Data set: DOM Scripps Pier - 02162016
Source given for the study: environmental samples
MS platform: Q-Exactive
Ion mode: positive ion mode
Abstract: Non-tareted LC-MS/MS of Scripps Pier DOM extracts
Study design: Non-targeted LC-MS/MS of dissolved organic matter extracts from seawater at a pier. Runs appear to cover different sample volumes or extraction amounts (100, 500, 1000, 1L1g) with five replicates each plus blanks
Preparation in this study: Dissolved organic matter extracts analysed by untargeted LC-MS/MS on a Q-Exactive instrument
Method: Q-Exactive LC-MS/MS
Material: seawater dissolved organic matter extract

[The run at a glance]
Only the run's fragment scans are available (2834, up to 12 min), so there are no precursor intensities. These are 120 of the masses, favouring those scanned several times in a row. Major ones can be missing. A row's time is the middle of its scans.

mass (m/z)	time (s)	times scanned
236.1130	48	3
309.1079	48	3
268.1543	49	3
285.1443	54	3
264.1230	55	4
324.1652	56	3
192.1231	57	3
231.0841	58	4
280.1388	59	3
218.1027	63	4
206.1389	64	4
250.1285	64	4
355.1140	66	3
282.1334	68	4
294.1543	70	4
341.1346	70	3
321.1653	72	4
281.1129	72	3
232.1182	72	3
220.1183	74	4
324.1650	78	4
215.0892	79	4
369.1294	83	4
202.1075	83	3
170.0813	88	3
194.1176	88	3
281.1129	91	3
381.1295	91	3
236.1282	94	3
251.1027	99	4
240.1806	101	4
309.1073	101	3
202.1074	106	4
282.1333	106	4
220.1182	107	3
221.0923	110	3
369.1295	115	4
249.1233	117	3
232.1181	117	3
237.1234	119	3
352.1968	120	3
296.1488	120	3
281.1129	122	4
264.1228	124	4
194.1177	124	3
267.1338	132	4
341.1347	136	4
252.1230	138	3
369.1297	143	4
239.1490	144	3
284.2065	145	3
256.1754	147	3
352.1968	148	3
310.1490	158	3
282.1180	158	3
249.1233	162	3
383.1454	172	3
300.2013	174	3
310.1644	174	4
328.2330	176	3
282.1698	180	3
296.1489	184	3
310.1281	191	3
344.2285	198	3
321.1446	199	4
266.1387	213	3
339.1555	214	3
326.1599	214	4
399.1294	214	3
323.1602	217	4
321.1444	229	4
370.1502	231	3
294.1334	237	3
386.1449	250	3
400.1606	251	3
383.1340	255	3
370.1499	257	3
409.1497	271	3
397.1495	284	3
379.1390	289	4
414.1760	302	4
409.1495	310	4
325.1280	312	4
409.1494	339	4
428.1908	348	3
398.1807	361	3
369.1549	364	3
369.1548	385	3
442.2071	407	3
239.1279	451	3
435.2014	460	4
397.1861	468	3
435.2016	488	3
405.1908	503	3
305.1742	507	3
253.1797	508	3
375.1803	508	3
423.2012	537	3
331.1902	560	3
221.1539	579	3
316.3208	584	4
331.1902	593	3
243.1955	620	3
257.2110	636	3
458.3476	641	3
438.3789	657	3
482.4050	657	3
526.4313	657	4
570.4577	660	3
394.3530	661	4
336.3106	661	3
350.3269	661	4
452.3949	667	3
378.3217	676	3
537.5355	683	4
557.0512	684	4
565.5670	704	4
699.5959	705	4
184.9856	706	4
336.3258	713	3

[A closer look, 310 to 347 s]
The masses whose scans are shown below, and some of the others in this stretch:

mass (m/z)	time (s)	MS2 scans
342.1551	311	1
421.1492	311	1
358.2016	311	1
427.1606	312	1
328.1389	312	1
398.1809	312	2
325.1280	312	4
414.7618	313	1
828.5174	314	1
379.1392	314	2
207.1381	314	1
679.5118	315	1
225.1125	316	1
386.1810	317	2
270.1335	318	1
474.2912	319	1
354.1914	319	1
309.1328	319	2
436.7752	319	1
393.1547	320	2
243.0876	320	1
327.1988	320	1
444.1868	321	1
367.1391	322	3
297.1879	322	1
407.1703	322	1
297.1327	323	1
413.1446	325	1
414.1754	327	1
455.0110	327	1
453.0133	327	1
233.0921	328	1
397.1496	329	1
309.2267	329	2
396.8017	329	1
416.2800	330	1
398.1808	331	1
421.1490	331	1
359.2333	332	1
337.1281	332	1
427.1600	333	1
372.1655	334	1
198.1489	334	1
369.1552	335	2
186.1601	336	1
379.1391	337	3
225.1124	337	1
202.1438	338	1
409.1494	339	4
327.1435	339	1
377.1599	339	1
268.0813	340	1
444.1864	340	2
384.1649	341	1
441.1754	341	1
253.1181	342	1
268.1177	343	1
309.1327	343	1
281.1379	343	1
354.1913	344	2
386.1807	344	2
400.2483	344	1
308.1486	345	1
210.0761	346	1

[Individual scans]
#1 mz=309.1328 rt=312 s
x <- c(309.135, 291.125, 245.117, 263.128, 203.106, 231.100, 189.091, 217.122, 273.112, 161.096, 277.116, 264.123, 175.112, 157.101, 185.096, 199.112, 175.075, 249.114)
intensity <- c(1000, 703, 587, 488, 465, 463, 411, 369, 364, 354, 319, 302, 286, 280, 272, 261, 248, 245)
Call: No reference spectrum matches. No confident formula. Precursor loses 2 H2O to 273.112, CH2O2 to 263.128, CH2O2 + H2O to 245.117. Fragments with one fitting formula: 157.101 C12H13+.

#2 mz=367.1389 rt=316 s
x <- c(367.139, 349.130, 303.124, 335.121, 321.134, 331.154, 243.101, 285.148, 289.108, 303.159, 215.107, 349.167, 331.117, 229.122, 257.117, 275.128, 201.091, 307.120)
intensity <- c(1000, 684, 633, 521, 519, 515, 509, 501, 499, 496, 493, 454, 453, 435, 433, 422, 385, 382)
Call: Assigned ions: 321.134 C17H21O6+, 289.108 C16H17O5+, 243.101 C15H15O3+, 215.107 C14H15O2+. Likely formula C18H22O8 ([M+H]+, ion C18H23O8+).

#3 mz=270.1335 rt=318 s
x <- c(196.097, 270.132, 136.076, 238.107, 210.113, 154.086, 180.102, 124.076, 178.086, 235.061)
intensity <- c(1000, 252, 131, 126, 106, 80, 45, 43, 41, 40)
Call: Composition C13H20NO5+; not identified further.

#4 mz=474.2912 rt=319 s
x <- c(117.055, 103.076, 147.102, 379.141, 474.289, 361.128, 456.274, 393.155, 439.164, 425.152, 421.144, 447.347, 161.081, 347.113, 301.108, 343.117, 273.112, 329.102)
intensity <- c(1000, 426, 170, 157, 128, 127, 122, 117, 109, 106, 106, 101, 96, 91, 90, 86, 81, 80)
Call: Fragments: 161.081 C7H13O4+, 147.102 C7H15O3+, 117.055 C5H9O3+, 103.076 C5H11O2+. Tentatively COCCOCCOCCOCCOCCOCCOCCOCCOCC(=O)OC or a related isomer (C20H40O11, [M+NH4]+).
Structure candidates for C20H40O11 [M+NH4]+, most likely first:
COCCOCCOCCOCCOCCOCCOCCOCCOCC(=O)OC 0.37
COCCOCCOCCOCCOCCOCCOCCOCCOCCC(=O)O 0.05
other 0.58

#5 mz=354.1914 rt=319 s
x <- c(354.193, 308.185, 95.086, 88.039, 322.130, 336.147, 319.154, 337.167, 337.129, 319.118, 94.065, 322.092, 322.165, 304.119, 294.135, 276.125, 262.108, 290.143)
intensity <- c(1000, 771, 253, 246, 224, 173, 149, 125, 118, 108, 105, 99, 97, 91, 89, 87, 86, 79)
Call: Assigned product ions: 319.154 C18H23O5+, 308.185 C17H26NO4+, 95.086 C7H11+, 88.039 C3H6NO2+. Likely formula C18H27NO6 ([M+H]+, ion C18H28NO6+).

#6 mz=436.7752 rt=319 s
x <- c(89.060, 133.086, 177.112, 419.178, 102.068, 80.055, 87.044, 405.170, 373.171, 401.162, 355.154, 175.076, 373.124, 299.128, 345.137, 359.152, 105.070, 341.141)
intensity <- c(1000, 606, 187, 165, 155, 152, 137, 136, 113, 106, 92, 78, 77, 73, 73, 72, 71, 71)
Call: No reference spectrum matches. No confident formula. Fragments with one fitting formula: 133.086 C6H13O3+, 105.070 C8H9+, 89.060 C4H9O2+, 87.044 C4H7O2+.

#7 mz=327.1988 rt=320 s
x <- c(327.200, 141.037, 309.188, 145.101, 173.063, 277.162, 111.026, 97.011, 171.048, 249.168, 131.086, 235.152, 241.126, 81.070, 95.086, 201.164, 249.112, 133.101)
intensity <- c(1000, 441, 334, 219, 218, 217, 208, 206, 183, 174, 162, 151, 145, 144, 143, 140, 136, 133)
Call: Peaks explained: 309.188 C18H29O2S+, 145.101 C11H13+, 141.037 C7H9OS+. Composition C18H31O3S+; not identified further.

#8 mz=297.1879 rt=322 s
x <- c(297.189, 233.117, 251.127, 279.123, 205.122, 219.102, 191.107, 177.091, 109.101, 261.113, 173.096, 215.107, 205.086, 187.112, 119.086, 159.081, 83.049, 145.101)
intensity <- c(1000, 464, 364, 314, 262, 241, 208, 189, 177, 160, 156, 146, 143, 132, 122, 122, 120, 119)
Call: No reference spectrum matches. No confident formula. Fragments with one fitting formula: 119.086 C9H11+, 109.101 C8H13+, 83.049 C5H7O+.

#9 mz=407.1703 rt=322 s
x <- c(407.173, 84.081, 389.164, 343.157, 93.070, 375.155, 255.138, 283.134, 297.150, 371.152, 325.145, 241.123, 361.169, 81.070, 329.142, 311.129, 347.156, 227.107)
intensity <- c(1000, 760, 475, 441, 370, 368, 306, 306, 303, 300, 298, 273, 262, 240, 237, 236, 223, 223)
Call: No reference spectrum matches. No confident formula. Precursor loses C6H12O6 to 227.107. Fragments with one fitting formula: 93.070 C7H9+, 84.081 C5H10N+, 81.070 C6H9+.

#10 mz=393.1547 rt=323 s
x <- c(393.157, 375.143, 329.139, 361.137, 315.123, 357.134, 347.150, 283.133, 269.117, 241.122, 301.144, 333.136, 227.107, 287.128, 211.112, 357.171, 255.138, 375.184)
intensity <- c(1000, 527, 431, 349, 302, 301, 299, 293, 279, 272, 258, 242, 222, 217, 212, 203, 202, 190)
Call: Assigned ions: 375.143 C20H23O7+, 329.139 C19H21O5+, 315.123 C18H19O5+. Likely formula C20H24O8 ([M+H]+, ion C20H25O8+).

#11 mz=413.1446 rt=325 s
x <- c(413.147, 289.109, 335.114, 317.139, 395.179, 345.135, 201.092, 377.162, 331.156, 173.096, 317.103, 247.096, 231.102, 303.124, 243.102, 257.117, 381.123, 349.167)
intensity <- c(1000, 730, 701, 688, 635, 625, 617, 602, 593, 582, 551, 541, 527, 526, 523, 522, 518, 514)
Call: Best ion formula, uncertain: C19H25O10+.

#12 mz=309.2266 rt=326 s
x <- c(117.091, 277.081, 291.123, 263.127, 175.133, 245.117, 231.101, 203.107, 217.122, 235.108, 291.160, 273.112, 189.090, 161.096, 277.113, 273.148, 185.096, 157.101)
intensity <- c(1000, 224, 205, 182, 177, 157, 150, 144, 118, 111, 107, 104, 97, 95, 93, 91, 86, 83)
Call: Peaks explained: 175.133 C9H19O3+, 161.096 C11H13O+, 117.091 C6H13O2+. Likely formula C15H32O6 ([M+H]+, ion C15H33O6+).

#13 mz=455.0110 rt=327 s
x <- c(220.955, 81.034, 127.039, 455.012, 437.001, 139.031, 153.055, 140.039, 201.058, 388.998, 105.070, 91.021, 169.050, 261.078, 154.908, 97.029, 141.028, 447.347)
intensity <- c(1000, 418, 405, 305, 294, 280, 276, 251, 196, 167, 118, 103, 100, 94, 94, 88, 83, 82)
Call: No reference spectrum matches. No confident formula. Precursor loses H2O to 437.001. Fragments with one fitting formula: 169.050 C8H9O4+, 153.055 C8H9O3+, 127.039 C6H7O3+, 105.070 C8H9+, 81.034 C5H5O+.

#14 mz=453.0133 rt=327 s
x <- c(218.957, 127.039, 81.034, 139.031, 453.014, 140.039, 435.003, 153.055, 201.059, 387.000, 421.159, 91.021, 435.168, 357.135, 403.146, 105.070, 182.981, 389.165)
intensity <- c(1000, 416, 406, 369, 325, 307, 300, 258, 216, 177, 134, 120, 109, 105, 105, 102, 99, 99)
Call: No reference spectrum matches. No confident formula. Precursor loses H2O to 435.003. Fragments with one fitting formula: 153.055 C8H9O3+, 127.039 C6H7O3+, 105.070 C8H9+, 81.034 C5H5O+.

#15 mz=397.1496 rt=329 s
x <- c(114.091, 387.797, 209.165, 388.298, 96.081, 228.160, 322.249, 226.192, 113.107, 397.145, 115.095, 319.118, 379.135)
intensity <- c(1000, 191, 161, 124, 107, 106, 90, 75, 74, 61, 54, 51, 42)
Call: Best ion formula, uncertain: C19H25O9+. A better scan would help confirm this. Much of the strong signal is not assigned to this ion.

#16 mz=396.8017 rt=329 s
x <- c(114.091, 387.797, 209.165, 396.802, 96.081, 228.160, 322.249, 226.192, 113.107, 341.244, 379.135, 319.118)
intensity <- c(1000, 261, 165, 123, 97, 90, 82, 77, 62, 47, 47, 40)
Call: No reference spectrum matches. No confident formula. Fragments with one fitting formula: 114.091 C6H12NO+, 113.107 C6H13N2+, 96.081 C6H10N+.

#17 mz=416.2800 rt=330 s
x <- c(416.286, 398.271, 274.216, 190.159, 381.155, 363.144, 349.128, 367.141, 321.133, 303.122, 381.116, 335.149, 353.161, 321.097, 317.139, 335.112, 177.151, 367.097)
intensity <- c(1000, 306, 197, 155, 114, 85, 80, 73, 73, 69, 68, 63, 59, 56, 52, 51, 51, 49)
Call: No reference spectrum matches. No confident formula.

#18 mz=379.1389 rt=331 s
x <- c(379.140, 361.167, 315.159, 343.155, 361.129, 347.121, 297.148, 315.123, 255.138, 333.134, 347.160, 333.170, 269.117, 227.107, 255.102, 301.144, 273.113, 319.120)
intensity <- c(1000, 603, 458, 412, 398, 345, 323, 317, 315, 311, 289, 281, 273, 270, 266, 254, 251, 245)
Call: Assigned ions: 361.129 C19H21O7+, 315.123 C18H19O5+, 255.138 C17H19O2+. Best ion formula, uncertain: C19H23O8+.

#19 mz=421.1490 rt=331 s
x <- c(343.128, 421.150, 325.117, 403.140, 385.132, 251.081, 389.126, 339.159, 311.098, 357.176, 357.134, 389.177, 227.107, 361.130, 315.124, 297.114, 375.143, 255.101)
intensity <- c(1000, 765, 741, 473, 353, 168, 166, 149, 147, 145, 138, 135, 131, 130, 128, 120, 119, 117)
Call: Likely metal adduct ion.

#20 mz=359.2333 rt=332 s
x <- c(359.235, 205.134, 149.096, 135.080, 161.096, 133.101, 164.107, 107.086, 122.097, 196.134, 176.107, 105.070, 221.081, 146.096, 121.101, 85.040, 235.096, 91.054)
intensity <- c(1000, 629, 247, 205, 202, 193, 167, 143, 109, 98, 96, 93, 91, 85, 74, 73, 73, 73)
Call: Peaks explained: 205.134 C12H17N2O+, 149.096 C10H13O+, 135.080 C9H11O+. Likely formula C21H30N2O3 ([M+H]+, ion C21H31N2O3+).

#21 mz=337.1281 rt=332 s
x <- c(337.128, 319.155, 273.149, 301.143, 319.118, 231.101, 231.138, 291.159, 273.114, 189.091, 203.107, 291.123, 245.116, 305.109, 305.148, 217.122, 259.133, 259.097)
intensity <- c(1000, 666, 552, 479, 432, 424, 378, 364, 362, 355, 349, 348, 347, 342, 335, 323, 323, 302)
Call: Fragment formulas: 319.118 C17H19O6+, 231.101 C14H15O3+. Composition C17H21O7+; not identified further.

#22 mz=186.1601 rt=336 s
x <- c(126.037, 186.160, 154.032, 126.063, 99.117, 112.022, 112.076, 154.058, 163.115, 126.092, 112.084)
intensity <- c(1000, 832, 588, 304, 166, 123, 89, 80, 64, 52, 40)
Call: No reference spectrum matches. No confident formula. Fragments with one fitting formula: 126.092 C7H12NO+, 112.076 C6H10NO+, 99.117 C7H15+.

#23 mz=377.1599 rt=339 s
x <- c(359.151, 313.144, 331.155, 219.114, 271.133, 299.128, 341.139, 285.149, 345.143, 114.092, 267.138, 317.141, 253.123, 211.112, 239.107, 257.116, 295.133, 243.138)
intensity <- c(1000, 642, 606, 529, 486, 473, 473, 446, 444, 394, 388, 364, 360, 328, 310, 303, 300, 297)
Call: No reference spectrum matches. Ranked ion formulas (unconfirmed): C17H27N2NaO4P+, score 0.38. Precursor loses 2 H2O to 341.139, CH2O2 to 331.155, CH2O2 + H2O to 313.144. Fragments with one fitting formula: 114.092 C6H12NO+.

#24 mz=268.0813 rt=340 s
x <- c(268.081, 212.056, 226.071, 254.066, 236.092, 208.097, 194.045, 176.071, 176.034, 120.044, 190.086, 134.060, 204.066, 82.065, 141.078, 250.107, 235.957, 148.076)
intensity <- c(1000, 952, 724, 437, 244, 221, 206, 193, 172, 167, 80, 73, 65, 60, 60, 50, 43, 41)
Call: Fragment formulas: 254.066 C11H12NO6+, 226.071 C10H12NO5+, 212.056 C9H10NO5+, 194.045 C9H8NO4+. Composition C12H14NO6+; not identified further.

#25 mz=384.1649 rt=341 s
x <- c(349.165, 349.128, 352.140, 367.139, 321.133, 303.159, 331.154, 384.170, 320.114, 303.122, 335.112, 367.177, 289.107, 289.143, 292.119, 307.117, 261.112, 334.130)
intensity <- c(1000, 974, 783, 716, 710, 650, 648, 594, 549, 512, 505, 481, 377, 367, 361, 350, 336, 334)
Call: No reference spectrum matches. No confident formula. Precursor loses NH3 to 367.139, CH4O to 352.140, H2O + NH3 to 349.128.

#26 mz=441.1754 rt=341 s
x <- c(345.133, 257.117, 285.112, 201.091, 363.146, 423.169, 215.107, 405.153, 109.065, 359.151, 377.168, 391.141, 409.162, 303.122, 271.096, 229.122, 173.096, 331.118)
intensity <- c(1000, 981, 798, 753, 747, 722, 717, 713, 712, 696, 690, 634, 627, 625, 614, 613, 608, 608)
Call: Assigned product ions: 345.133 C19H21O6+, 257.117 C16H17O3+. Composition C21H29O10+; not identified further.

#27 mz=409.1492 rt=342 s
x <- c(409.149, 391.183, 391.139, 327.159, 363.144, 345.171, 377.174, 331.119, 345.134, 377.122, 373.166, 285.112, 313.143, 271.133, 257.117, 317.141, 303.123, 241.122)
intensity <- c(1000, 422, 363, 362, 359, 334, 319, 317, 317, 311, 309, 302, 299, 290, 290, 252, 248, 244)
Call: Likely formula C20H24O9 ([M+H]+, ion C20H25O9+).
Structure candidates for C20H24O9 [M+H]+, most likely first:
Eurycomanone, C=C1C(O)C2(O)OCC34C(CC5C(C)=CC(=O)C(O)C5(C)C23)OC(=O)C(O)C14O 0.13
CC1C(=O)OC2C(O)C34C5CC(C(C)(C)C)C36CC(=O)OC6OC4(C(=O)O5)C12O 0.06
other 0.81

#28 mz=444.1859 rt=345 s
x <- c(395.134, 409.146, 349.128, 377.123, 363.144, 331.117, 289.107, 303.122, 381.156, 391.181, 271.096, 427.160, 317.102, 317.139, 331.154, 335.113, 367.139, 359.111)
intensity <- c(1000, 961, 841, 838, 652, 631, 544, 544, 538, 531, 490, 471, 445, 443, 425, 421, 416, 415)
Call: Likely formula C20H26O10 ([M+NH4]+, ion C20H30NO10+).

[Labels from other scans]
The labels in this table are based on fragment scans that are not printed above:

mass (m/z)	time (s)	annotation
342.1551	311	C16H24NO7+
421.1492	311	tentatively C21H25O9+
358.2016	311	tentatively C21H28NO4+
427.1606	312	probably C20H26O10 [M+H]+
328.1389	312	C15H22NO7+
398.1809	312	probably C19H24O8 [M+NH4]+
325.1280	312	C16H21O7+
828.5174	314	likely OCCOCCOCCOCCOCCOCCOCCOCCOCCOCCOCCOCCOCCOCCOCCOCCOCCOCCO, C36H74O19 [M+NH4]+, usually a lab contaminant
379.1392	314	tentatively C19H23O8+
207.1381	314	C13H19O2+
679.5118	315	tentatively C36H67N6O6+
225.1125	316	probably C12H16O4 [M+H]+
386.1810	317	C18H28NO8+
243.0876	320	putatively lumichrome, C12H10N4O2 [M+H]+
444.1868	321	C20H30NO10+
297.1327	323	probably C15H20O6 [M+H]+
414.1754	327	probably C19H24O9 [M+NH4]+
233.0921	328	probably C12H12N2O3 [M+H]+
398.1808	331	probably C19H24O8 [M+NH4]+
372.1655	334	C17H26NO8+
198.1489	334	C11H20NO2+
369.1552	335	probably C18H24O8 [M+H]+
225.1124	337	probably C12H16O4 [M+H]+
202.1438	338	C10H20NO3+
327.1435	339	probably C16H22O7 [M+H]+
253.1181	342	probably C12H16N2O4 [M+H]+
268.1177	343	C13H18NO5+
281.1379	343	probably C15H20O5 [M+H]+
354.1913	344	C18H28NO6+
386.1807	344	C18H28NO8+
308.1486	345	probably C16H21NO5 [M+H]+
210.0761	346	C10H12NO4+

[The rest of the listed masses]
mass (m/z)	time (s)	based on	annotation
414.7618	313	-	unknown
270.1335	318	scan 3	C13H20NO5+
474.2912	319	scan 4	tentatively COCCOCCOCCOCCOCCOCCOCCOCCOCC(=O)OC or an isomer, C20H40O11 [M+NH4]+, usually a lab contaminant
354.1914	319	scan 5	probably C18H27NO6 [M+H]+
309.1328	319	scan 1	unknown
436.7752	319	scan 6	unknown
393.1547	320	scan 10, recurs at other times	probably C20H24O8 [M+H]+ (perhaps background, or a peak's tail)
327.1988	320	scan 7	C18H31O3S+
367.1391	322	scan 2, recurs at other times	probably C18H22O8 [M+H]+ (perhaps background, or a peak's tail)
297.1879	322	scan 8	unknown
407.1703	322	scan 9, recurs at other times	unknown (perhaps background, or a peak's tail)
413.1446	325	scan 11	tentatively C19H25O10+
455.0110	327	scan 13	unknown
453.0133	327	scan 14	unknown
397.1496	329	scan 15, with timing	probably [M+H]+ of the molecule that gives 414.1754 (C19H24O9)
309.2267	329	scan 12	probably C15H32O6 [M+H]+
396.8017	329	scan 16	unknown
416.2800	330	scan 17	unknown
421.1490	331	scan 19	probably a metal adduct ion
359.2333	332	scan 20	probably C21H30N2O3 [M+H]+
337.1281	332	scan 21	C17H21O7+
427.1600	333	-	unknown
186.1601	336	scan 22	unknown
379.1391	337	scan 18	tentatively C19H23O8+
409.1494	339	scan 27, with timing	probably [M+H-H2O]+ of the molecule that gives 444.1864 (C20H26O10)
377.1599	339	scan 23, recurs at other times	unknown (perhaps background, or a peak's tail)
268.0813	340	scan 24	C12H14NO6+
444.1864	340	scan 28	probably C20H26O10 [M+NH4]+
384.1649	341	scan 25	unknown
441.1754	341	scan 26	C21H29O10+
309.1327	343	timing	probably [M+H-H2O]+ of the molecule that gives 327.1435 (C16H22O7)
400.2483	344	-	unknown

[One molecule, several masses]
- At 327 s, 2 masses probably come from one molecule, C19H24O9: 414.1754 [M+NH4]+ and 397.1496 [M+H]+.
- At 339 s, 2 masses probably come from one molecule, C16H22O7: 327.1435 [M+H]+ and 309.1327 [M+H-H2O]+.
- At 340 s, 2 masses probably come from one molecule, C20H26O10: 444.1864 [M+NH4]+ and 409.1494 [M+H-H2O]+.